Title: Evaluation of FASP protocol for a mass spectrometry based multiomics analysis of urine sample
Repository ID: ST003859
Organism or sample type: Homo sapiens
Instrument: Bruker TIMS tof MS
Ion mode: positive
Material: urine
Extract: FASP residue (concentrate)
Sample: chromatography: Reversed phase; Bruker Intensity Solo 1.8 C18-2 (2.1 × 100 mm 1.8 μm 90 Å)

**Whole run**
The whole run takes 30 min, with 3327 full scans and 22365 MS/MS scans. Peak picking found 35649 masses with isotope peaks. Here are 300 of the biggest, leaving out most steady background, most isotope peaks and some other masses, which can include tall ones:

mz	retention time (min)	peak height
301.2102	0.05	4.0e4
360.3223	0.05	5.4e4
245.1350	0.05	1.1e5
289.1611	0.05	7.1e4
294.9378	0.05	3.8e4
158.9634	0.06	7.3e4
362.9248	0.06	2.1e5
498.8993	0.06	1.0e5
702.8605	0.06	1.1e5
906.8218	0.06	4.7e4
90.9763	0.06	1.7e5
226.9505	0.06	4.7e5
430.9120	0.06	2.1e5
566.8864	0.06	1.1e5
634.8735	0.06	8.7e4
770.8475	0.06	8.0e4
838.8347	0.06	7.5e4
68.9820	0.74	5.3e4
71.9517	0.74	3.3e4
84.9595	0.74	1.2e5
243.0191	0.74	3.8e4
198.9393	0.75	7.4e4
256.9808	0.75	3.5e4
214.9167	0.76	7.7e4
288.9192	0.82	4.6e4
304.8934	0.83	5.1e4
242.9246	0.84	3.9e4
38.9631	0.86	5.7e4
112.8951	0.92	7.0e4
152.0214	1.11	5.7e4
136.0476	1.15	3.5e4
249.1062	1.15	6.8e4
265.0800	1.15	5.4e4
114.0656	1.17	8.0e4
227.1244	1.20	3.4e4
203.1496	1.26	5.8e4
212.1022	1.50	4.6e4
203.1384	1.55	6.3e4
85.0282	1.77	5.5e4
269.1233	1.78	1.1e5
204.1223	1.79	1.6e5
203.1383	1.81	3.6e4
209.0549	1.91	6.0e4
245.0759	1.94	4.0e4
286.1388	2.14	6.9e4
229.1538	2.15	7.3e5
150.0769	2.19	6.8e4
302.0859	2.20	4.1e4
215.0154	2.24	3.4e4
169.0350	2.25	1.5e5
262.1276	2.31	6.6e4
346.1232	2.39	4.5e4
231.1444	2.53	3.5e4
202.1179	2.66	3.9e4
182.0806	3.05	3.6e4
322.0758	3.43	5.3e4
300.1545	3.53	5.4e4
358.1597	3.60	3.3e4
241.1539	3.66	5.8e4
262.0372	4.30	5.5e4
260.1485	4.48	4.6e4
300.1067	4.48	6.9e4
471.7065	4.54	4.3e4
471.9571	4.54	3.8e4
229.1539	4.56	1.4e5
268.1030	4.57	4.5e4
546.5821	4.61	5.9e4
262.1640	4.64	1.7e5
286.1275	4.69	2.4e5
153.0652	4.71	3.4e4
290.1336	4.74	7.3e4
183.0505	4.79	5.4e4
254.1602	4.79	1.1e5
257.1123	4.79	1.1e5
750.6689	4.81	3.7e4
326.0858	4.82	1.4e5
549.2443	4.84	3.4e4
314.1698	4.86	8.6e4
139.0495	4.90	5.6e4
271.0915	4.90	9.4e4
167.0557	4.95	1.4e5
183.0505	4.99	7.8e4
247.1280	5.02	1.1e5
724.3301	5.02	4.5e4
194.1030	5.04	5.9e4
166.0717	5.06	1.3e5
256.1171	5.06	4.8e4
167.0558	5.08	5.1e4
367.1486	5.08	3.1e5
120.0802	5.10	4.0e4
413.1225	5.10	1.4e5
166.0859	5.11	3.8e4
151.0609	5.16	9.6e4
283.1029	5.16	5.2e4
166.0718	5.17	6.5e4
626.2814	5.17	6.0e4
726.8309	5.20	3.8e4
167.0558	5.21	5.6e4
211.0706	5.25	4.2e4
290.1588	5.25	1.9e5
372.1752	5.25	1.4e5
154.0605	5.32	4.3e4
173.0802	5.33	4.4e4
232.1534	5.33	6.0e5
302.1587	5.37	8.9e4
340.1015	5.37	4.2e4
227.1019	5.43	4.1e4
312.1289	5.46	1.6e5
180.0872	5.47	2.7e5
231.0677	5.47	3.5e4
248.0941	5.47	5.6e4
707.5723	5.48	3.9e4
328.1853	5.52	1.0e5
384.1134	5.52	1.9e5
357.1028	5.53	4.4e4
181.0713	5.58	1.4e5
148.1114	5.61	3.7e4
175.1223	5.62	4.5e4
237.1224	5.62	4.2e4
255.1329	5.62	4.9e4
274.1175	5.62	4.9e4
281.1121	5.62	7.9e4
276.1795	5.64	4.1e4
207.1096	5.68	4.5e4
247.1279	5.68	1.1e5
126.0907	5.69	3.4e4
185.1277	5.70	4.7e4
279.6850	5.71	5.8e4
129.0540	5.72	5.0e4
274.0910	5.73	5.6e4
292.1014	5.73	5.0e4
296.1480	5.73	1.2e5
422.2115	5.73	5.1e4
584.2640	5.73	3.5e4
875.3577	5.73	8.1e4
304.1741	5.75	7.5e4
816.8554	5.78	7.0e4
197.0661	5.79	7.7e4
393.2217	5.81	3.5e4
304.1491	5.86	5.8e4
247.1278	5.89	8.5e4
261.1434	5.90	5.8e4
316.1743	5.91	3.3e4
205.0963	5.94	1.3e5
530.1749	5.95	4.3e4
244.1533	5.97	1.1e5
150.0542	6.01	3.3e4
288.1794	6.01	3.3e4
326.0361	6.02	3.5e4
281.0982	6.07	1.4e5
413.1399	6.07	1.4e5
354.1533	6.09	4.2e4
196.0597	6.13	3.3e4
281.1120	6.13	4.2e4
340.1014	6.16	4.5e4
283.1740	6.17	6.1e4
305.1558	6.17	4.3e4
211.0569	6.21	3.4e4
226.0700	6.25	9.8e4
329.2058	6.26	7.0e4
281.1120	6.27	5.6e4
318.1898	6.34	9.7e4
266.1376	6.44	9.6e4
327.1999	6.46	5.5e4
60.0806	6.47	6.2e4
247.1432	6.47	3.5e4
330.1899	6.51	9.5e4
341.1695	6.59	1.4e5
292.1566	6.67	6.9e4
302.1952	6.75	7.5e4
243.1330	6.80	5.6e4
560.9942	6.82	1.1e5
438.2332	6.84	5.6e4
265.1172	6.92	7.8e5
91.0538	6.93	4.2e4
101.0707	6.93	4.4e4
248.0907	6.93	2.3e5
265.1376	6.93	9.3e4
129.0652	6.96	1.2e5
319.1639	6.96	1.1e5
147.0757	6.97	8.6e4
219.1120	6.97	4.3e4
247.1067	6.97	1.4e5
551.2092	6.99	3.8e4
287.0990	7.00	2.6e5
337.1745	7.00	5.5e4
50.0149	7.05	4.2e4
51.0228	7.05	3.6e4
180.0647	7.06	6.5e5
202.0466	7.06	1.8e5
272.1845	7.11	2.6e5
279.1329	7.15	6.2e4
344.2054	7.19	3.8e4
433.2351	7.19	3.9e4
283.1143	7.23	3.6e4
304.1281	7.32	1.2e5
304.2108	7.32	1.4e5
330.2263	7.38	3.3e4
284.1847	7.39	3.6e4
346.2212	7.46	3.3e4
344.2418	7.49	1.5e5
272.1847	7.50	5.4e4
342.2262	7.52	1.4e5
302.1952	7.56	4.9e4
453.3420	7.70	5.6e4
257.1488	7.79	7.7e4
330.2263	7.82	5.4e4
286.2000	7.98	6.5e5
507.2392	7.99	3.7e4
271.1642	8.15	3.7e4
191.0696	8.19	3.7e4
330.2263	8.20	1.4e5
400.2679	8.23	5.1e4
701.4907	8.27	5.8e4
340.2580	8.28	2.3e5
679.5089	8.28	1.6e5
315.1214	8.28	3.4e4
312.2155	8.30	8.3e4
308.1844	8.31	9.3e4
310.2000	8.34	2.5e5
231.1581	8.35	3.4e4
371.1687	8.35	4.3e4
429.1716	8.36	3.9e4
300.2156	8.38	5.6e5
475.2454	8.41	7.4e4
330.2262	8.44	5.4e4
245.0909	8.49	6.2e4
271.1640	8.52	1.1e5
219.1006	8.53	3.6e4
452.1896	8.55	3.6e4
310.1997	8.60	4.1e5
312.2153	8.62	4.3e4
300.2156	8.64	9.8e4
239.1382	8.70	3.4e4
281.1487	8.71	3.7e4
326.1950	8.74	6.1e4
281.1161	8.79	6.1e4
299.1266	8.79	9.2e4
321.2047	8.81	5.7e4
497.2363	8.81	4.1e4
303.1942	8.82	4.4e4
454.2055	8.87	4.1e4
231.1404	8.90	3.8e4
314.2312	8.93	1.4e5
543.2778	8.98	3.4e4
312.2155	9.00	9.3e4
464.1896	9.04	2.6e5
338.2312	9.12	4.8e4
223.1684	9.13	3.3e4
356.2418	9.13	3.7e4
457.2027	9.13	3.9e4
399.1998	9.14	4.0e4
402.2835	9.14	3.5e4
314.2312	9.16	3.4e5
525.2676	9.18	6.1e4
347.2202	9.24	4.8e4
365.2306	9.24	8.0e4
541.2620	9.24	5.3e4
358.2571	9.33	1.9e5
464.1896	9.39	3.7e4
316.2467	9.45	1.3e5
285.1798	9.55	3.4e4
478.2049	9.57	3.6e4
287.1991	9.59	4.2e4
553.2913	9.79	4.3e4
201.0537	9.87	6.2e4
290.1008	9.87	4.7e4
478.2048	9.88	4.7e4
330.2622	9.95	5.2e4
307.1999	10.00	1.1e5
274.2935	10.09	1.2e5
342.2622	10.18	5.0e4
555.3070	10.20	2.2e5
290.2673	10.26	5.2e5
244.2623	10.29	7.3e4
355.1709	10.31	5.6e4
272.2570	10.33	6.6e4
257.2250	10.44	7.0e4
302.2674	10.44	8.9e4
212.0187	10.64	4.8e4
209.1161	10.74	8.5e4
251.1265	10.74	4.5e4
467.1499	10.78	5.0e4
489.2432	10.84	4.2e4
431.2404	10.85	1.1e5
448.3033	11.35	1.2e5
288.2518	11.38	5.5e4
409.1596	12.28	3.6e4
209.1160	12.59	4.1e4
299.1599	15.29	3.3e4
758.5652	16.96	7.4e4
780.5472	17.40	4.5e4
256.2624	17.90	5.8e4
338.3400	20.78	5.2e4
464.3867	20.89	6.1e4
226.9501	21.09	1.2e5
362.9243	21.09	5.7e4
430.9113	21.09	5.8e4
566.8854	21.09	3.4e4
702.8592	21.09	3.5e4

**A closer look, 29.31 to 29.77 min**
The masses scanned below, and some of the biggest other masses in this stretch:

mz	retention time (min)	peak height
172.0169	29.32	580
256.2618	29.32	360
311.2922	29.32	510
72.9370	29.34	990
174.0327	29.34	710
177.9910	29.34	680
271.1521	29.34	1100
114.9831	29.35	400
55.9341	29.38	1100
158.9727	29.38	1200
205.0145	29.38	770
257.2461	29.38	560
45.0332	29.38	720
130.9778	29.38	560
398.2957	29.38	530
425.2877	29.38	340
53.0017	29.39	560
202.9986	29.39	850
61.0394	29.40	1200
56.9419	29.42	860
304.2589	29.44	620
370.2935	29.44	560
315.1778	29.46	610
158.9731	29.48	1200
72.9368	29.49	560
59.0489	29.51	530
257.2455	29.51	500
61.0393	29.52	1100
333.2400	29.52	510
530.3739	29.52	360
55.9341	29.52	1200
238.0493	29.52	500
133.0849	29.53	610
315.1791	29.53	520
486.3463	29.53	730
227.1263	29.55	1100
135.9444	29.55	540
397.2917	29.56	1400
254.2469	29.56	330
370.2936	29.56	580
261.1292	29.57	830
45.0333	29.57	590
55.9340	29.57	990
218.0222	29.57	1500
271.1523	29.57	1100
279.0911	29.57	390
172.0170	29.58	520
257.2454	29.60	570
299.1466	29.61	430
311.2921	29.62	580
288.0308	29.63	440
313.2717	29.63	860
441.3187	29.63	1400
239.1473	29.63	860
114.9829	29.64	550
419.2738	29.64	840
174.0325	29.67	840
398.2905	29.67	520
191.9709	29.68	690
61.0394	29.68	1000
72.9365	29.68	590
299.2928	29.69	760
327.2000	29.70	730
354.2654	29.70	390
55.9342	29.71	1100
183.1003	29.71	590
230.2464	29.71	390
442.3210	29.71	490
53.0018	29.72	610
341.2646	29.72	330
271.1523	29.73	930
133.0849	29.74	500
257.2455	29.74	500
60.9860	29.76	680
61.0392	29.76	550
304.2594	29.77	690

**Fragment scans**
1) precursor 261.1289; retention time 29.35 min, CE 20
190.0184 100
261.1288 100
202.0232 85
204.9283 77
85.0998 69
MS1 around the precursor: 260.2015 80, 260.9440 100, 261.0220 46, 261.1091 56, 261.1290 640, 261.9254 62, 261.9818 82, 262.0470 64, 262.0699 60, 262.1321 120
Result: Best ion formula, uncertain: C10H22NaO6+. Another ion of the same compound would help confirm this. Some main peaks are unassigned, so the spectrum may be mixed.

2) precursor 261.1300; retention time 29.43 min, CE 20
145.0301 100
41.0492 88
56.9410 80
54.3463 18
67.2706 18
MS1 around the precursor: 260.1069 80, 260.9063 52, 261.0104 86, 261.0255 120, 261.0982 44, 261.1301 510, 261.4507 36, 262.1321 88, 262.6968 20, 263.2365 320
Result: The ion is C10H22NaO6+. Another ion of the same compound would help confirm this. Some main peaks are unassigned, so the spectrum may be mixed.

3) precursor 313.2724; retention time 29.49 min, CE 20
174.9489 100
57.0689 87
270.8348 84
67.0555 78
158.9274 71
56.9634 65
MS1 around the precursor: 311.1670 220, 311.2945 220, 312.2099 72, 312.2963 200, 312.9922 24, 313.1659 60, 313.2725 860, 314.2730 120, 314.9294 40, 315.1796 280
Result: Best ion formula, uncertain: C19H37O3+. Some main peaks are unassigned, so the spectrum may be mixed.

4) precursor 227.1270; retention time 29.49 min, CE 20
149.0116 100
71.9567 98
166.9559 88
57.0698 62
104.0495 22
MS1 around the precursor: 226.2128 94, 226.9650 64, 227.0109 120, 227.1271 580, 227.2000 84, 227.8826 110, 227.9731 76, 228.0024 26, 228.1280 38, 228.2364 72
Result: Best ion formula, uncertain: C12H19O4+. A better scan would help confirm this. Some main peaks are unassigned, so the spectrum may be mixed.

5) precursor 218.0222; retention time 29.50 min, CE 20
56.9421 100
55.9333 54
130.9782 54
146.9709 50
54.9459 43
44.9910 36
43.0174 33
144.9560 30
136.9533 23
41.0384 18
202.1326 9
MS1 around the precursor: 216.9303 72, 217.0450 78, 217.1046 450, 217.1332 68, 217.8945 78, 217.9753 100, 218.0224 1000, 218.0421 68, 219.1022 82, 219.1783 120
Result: Likely inorganic or metal-containing ion.

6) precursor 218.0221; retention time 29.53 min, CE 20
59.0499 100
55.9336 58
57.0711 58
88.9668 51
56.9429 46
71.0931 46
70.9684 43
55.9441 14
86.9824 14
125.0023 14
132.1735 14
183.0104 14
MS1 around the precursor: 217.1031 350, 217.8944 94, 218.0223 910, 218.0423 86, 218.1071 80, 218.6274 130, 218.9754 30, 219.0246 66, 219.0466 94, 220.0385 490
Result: Likely inorganic or metal-containing ion. A better scan would help confirm this.

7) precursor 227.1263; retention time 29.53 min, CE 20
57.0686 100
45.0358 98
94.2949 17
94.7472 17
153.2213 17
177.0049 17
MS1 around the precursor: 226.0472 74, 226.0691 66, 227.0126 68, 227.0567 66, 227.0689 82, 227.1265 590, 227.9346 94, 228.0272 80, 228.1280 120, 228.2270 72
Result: Best ion formula, uncertain: C12H19O4+. A better scan would help confirm this. Some main peaks are unassigned, so the spectrum may be mixed.

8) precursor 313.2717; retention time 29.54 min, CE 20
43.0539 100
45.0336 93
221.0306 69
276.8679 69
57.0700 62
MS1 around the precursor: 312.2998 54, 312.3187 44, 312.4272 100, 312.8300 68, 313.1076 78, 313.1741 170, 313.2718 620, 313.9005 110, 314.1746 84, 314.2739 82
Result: Best ion formula, uncertain: C19H37O3+. A better scan would help confirm this.
Peak assignments:
57.0700 C4H9+
45.0336 C2H5O+
43.0539 C3H7+

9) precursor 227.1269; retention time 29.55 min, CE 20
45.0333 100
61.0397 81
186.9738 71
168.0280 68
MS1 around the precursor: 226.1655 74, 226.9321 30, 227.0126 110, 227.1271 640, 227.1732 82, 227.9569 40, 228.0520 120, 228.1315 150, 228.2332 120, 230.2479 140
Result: Best ion formula, uncertain: C12H19O4+. A better scan would help confirm this. Some main peaks are unassigned, so the spectrum may be mixed.

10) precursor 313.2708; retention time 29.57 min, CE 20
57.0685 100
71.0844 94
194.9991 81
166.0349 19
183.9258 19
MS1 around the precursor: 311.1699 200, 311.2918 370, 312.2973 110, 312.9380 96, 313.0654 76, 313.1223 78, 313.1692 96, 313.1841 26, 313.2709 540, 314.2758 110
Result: Best ion formula, uncertain: C19H37O3+. A better scan would help confirm this.

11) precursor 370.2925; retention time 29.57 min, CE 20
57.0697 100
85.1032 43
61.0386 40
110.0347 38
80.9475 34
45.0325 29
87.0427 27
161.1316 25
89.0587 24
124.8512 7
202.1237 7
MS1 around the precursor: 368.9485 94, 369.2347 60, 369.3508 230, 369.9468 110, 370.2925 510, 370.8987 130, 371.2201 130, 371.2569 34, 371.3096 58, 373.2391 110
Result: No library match. No formula scored well. By mass alone: 161.1316 C12H17+, 110.0347 C4H4N3O+, 89.0587 C4H9O2+, 57.0697 C4H9+.

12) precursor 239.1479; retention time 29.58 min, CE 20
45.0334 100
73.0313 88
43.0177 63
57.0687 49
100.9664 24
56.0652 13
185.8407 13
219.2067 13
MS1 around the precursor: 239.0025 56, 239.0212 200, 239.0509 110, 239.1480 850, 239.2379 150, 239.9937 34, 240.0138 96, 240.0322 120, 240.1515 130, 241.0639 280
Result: Best ion formula, uncertain: C10H23O6+.
Possible structures for C10H22O6 [M+H]+ (probability):
0.16 pentaethylene glycol, OCCOCCOCCOCCOCCO
0.84 not listed
Peak assignments:
57.0687 C4H9+ (C6H14O6 lost)
45.0334 C2H5O+ (C8H18O5 lost)
43.0177 C2H3O+

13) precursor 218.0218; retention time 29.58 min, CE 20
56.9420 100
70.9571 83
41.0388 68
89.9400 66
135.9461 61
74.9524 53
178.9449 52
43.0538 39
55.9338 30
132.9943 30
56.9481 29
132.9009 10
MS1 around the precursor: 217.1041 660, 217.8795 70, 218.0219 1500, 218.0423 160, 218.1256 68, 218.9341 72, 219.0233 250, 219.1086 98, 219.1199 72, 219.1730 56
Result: Likely inorganic or metal-containing ion.

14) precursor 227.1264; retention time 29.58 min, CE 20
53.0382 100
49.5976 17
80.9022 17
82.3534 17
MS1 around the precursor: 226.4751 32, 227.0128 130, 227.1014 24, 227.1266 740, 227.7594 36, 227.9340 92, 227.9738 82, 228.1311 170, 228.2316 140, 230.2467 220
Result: Best ion formula, uncertain: C12H19O4+. A better scan would help confirm this.
Possible structures for C12H18O4 [M+H]+ (probability):
0.19 1,3-Butyleneglycol dimethacrylate, C=C(C)C(=O)OCCC(C)OC(=O)C(=C)C
0.04 COC(=O)C1C2CCC(C2)C1(C)C(=O)OC
0.77 not listed
Peak assignments:
53.0382 C4H5+ (C8H14O4 lost)

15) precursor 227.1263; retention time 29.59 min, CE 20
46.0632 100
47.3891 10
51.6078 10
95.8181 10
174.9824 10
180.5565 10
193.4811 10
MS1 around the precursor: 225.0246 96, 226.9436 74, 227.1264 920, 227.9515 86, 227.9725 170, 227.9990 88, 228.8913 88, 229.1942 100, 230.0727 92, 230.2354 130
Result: Best ion formula, uncertain: C12H19O4+. A better scan would help confirm this. Some main peaks are unassigned, so the spectrum may be mixed.

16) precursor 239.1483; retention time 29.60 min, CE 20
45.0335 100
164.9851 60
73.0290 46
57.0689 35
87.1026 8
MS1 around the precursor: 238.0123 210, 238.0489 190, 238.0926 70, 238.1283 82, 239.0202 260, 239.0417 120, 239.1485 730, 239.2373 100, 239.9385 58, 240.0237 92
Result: Best ion formula, uncertain: C10H23O6+. A better scan would help confirm this.
Possible structures for C10H22O6 [M+H]+ (probability):
0.11 pentaethylene glycol, OCCOCCOCCOCCOCCO
0.89 not listed
Peak assignments:
73.0290 C3H5O2+
57.0689 C4H9+ (C6H14O6 lost)
45.0335 C2H5O+ (C8H18O5 lost)

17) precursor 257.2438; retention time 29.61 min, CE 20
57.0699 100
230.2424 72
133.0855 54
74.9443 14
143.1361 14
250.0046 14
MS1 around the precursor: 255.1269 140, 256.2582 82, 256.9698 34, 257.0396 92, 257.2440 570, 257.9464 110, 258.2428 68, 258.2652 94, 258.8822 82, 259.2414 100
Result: [M+H]+ of C12H28N6; a weak lead is synthalin A, N=C(N)NCCCCCCCCCCNC(=N)N or something close to it. Some main peaks are unassigned, so the spectrum may be mixed.

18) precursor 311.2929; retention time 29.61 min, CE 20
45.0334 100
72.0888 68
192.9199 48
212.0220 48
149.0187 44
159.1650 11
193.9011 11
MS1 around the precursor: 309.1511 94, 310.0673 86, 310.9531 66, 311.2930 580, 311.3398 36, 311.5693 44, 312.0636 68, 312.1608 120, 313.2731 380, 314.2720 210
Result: The ion is C20H39O2+. Some main peaks are unassigned, so the spectrum may be mixed.

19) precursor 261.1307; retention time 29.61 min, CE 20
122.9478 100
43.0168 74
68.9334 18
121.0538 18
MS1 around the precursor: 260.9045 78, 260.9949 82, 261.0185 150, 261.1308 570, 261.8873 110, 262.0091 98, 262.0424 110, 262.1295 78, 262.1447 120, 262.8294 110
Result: Best ion formula, uncertain: C10H22NaO6+. Another ion of the same compound would help confirm this. Some main peaks are unassigned, so the spectrum may be mixed. The spectrum may be mixed.

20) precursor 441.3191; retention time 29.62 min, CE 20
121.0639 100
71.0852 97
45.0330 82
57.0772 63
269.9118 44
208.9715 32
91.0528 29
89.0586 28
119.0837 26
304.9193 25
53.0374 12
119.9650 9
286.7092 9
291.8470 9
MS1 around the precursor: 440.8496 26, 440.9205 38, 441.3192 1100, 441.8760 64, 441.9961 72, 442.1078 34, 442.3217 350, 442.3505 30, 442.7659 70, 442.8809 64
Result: Best ion formula, uncertain: C25H45O6+. This spectrum alone may not be enough to confirm it.
Peak assignments:
121.0639 C8H9O+
71.0852 C5H11+
45.0330 C2H5O+

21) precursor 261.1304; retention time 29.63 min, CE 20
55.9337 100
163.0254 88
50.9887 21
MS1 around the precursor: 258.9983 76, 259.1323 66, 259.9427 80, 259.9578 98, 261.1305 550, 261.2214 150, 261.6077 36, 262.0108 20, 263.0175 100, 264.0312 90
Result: Best ion formula, uncertain: C10H22NaO6+. Another ion of the same compound would help confirm this. Some main peaks are unassigned, so the spectrum may be mixed.

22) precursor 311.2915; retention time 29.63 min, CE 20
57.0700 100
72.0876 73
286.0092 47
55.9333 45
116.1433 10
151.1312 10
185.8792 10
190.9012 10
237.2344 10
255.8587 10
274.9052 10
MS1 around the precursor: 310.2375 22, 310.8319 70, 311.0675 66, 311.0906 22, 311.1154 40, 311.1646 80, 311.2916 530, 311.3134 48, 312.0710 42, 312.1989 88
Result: The ion is C20H39O2+. A better scan would help confirm this. Some main peaks are unassigned, so the spectrum may be mixed.

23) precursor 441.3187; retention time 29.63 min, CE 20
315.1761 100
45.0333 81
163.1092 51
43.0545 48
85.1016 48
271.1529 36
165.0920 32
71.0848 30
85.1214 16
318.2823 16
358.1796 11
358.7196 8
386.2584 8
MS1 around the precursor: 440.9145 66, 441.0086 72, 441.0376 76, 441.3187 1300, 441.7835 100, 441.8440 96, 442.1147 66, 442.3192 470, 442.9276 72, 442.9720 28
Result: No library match. No formula scored well. By mass alone: 71.0848 C5H11+, 45.0333 C2H5O+, 43.0545 C3H7+.

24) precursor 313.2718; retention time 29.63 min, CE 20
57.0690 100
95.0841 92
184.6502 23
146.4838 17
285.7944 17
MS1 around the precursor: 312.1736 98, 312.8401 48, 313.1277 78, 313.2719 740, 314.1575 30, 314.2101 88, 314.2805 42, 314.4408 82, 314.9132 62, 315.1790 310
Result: Best ion formula, uncertain: C19H37O3+.

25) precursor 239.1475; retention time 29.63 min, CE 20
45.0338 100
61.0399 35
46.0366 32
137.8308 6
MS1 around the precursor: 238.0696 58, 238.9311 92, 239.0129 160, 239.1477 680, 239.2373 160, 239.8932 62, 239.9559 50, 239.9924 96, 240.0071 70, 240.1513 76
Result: Likely formula C10H22O6 ([M+H]+, ion C10H23O6+). Class: Organooxygen compounds. A better scan would help confirm this.
Possible structures for C10H22O6 [M+H]+ (probability):
0.26 pentaethylene glycol, OCCOCCOCCOCCOCCO
0.74 not listed
Peak assignments:
45.0338 C2H5O+ (C8H18O5 lost)

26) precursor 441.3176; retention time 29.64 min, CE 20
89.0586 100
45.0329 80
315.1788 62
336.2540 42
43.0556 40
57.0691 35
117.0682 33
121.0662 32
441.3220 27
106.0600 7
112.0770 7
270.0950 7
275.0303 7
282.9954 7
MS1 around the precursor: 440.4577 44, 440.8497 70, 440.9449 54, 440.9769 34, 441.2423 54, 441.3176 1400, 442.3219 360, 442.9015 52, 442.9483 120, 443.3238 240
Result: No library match. No formula scored well. By mass alone: 57.0691 C4H9+, 45.0329 C2H5O+.

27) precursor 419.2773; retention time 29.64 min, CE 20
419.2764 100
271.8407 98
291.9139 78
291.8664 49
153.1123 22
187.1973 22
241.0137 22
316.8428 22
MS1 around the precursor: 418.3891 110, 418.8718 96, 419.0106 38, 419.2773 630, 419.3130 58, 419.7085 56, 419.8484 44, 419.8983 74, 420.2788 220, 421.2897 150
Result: Best ion formula, uncertain: C25H39O5+. Some main peaks are unassigned, so the spectrum may be mixed.

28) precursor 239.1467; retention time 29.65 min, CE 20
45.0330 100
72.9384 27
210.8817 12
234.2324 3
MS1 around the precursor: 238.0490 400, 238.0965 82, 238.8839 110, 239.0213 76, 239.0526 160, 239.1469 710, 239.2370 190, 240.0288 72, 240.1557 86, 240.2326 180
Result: Likely formula C10H22O6 ([M+H]+, ion C10H23O6+). Class: Organooxygen compounds. A better scan would help confirm this.
Possible structures for C10H22O6 [M+H]+ (probability):
0.26 pentaethylene glycol, OCCOCCOCCOCCOCCO
0.74 not listed
Peak assignments:
45.0330 C2H5O+ (C8H18O5 lost)

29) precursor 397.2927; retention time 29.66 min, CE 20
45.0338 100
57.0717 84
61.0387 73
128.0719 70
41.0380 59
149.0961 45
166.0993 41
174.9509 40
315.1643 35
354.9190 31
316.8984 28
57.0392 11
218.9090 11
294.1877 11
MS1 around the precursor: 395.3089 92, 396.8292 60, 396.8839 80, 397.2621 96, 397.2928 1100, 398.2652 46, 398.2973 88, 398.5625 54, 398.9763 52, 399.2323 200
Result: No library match. No formula scored well. By mass alone: 149.0961 C10H13O+, 45.0338 C2H5O+, 41.0380 C3H5+.

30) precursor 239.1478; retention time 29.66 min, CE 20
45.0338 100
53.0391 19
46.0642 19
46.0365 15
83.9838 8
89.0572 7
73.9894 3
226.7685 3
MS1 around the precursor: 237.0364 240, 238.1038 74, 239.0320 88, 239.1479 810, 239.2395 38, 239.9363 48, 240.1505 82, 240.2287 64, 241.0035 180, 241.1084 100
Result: Likely formula C10H22O6 ([M+H]+, ion C10H23O6+). Class: Organooxygen compounds.
Peak assignments:
53.0391 C4H5+
45.0338 C2H5O+ (C8H18O5 lost)

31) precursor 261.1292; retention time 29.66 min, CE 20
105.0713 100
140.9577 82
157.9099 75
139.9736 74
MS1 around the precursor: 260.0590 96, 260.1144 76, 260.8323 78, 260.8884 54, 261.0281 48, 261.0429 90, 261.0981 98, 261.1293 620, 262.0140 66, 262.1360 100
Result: The ion is C10H22NaO6+. Another ion of the same compound would help confirm this.

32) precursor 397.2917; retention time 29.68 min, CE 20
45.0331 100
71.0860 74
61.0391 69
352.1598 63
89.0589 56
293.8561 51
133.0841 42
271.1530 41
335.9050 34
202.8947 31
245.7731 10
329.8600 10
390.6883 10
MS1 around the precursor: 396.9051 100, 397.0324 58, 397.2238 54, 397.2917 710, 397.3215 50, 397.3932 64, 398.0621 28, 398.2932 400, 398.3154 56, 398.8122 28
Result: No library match. No formula scored well. By mass alone: 89.0589 C4H9O2+, 45.0331 C2H5O+.

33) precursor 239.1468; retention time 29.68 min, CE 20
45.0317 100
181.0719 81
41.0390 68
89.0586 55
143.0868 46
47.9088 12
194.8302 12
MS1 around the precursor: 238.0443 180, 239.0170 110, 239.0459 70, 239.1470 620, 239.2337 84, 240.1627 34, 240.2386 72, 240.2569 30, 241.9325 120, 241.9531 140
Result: The ion is C10H23O6+. A better scan would help confirm this.

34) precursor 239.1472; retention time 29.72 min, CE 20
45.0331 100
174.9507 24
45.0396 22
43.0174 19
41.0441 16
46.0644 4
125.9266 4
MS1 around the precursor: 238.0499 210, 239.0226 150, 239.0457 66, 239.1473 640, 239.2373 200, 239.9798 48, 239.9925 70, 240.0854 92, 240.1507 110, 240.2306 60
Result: Likely formula C10H22O6 ([M+H]+, ion C10H23O6+). Class: Organooxygen compounds. A better scan would help confirm this.
Possible structures for C10H22O6 [M+H]+ (probability):
0.26 pentaethylene glycol, OCCOCCOCCOCCOCCO
0.74 not listed
Peak assignments:
45.0331 C2H5O+ (C8H18O5 lost)
43.0174 C2H3O+

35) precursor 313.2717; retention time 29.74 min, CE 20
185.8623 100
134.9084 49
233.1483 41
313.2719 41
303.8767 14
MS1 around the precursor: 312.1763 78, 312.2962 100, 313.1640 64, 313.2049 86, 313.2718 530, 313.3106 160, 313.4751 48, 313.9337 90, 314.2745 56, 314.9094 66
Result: Best ion formula, uncertain: C19H37O3+. A better scan would help confirm this. Some main peaks are unassigned, so the spectrum may be mixed.

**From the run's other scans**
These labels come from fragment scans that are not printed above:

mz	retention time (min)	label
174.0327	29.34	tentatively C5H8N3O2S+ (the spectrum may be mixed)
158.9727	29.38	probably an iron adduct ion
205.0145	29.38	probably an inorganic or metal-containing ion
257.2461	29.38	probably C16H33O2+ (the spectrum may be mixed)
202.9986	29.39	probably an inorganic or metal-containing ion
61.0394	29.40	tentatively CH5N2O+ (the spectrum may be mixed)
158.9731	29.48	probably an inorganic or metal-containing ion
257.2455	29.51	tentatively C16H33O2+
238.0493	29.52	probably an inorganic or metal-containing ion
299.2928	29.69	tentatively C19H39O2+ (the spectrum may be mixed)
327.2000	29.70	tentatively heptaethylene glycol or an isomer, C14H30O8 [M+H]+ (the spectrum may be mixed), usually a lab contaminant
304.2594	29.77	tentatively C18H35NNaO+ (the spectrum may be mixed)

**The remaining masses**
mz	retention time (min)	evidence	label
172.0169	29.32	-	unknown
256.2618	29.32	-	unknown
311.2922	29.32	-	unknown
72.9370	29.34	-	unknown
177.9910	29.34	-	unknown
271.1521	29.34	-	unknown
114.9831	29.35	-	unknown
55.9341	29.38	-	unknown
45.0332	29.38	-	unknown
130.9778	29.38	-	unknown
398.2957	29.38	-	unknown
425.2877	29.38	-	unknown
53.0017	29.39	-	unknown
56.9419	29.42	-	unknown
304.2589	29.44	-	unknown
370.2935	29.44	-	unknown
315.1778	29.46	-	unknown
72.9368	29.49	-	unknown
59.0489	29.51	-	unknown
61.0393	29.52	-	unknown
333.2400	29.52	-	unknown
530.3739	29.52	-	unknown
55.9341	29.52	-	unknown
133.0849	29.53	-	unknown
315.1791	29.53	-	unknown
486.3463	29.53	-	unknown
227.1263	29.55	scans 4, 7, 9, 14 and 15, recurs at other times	tentatively C12H19O4+ (the spectrum may be mixed) (perhaps background, or a peak's tail)
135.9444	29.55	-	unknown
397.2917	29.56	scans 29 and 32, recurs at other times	unknown (perhaps background, or a peak's tail)
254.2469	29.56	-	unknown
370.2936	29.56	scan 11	unknown
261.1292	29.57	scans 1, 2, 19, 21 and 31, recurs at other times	tentatively C10H22NaO6+ (the spectrum may be mixed) (perhaps background, or a peak's tail)
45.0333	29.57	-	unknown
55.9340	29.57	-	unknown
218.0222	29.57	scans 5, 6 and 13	probably an inorganic or metal-containing ion
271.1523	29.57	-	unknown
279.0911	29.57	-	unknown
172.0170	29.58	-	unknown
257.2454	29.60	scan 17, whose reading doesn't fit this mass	unknown
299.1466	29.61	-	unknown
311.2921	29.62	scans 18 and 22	probably C20H39O2+ (the spectrum may be mixed)
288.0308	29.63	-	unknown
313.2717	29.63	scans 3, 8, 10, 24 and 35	tentatively C19H37O3+ (the spectrum may be mixed)
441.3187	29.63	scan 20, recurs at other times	tentatively C25H45O6+ (perhaps background, or a peak's tail)
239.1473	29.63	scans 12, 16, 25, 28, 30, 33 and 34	probably C10H22O6 [M+H]+
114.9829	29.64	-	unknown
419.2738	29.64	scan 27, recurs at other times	tentatively C25H39O5+ (the spectrum may be mixed) (perhaps background, or a peak's tail)
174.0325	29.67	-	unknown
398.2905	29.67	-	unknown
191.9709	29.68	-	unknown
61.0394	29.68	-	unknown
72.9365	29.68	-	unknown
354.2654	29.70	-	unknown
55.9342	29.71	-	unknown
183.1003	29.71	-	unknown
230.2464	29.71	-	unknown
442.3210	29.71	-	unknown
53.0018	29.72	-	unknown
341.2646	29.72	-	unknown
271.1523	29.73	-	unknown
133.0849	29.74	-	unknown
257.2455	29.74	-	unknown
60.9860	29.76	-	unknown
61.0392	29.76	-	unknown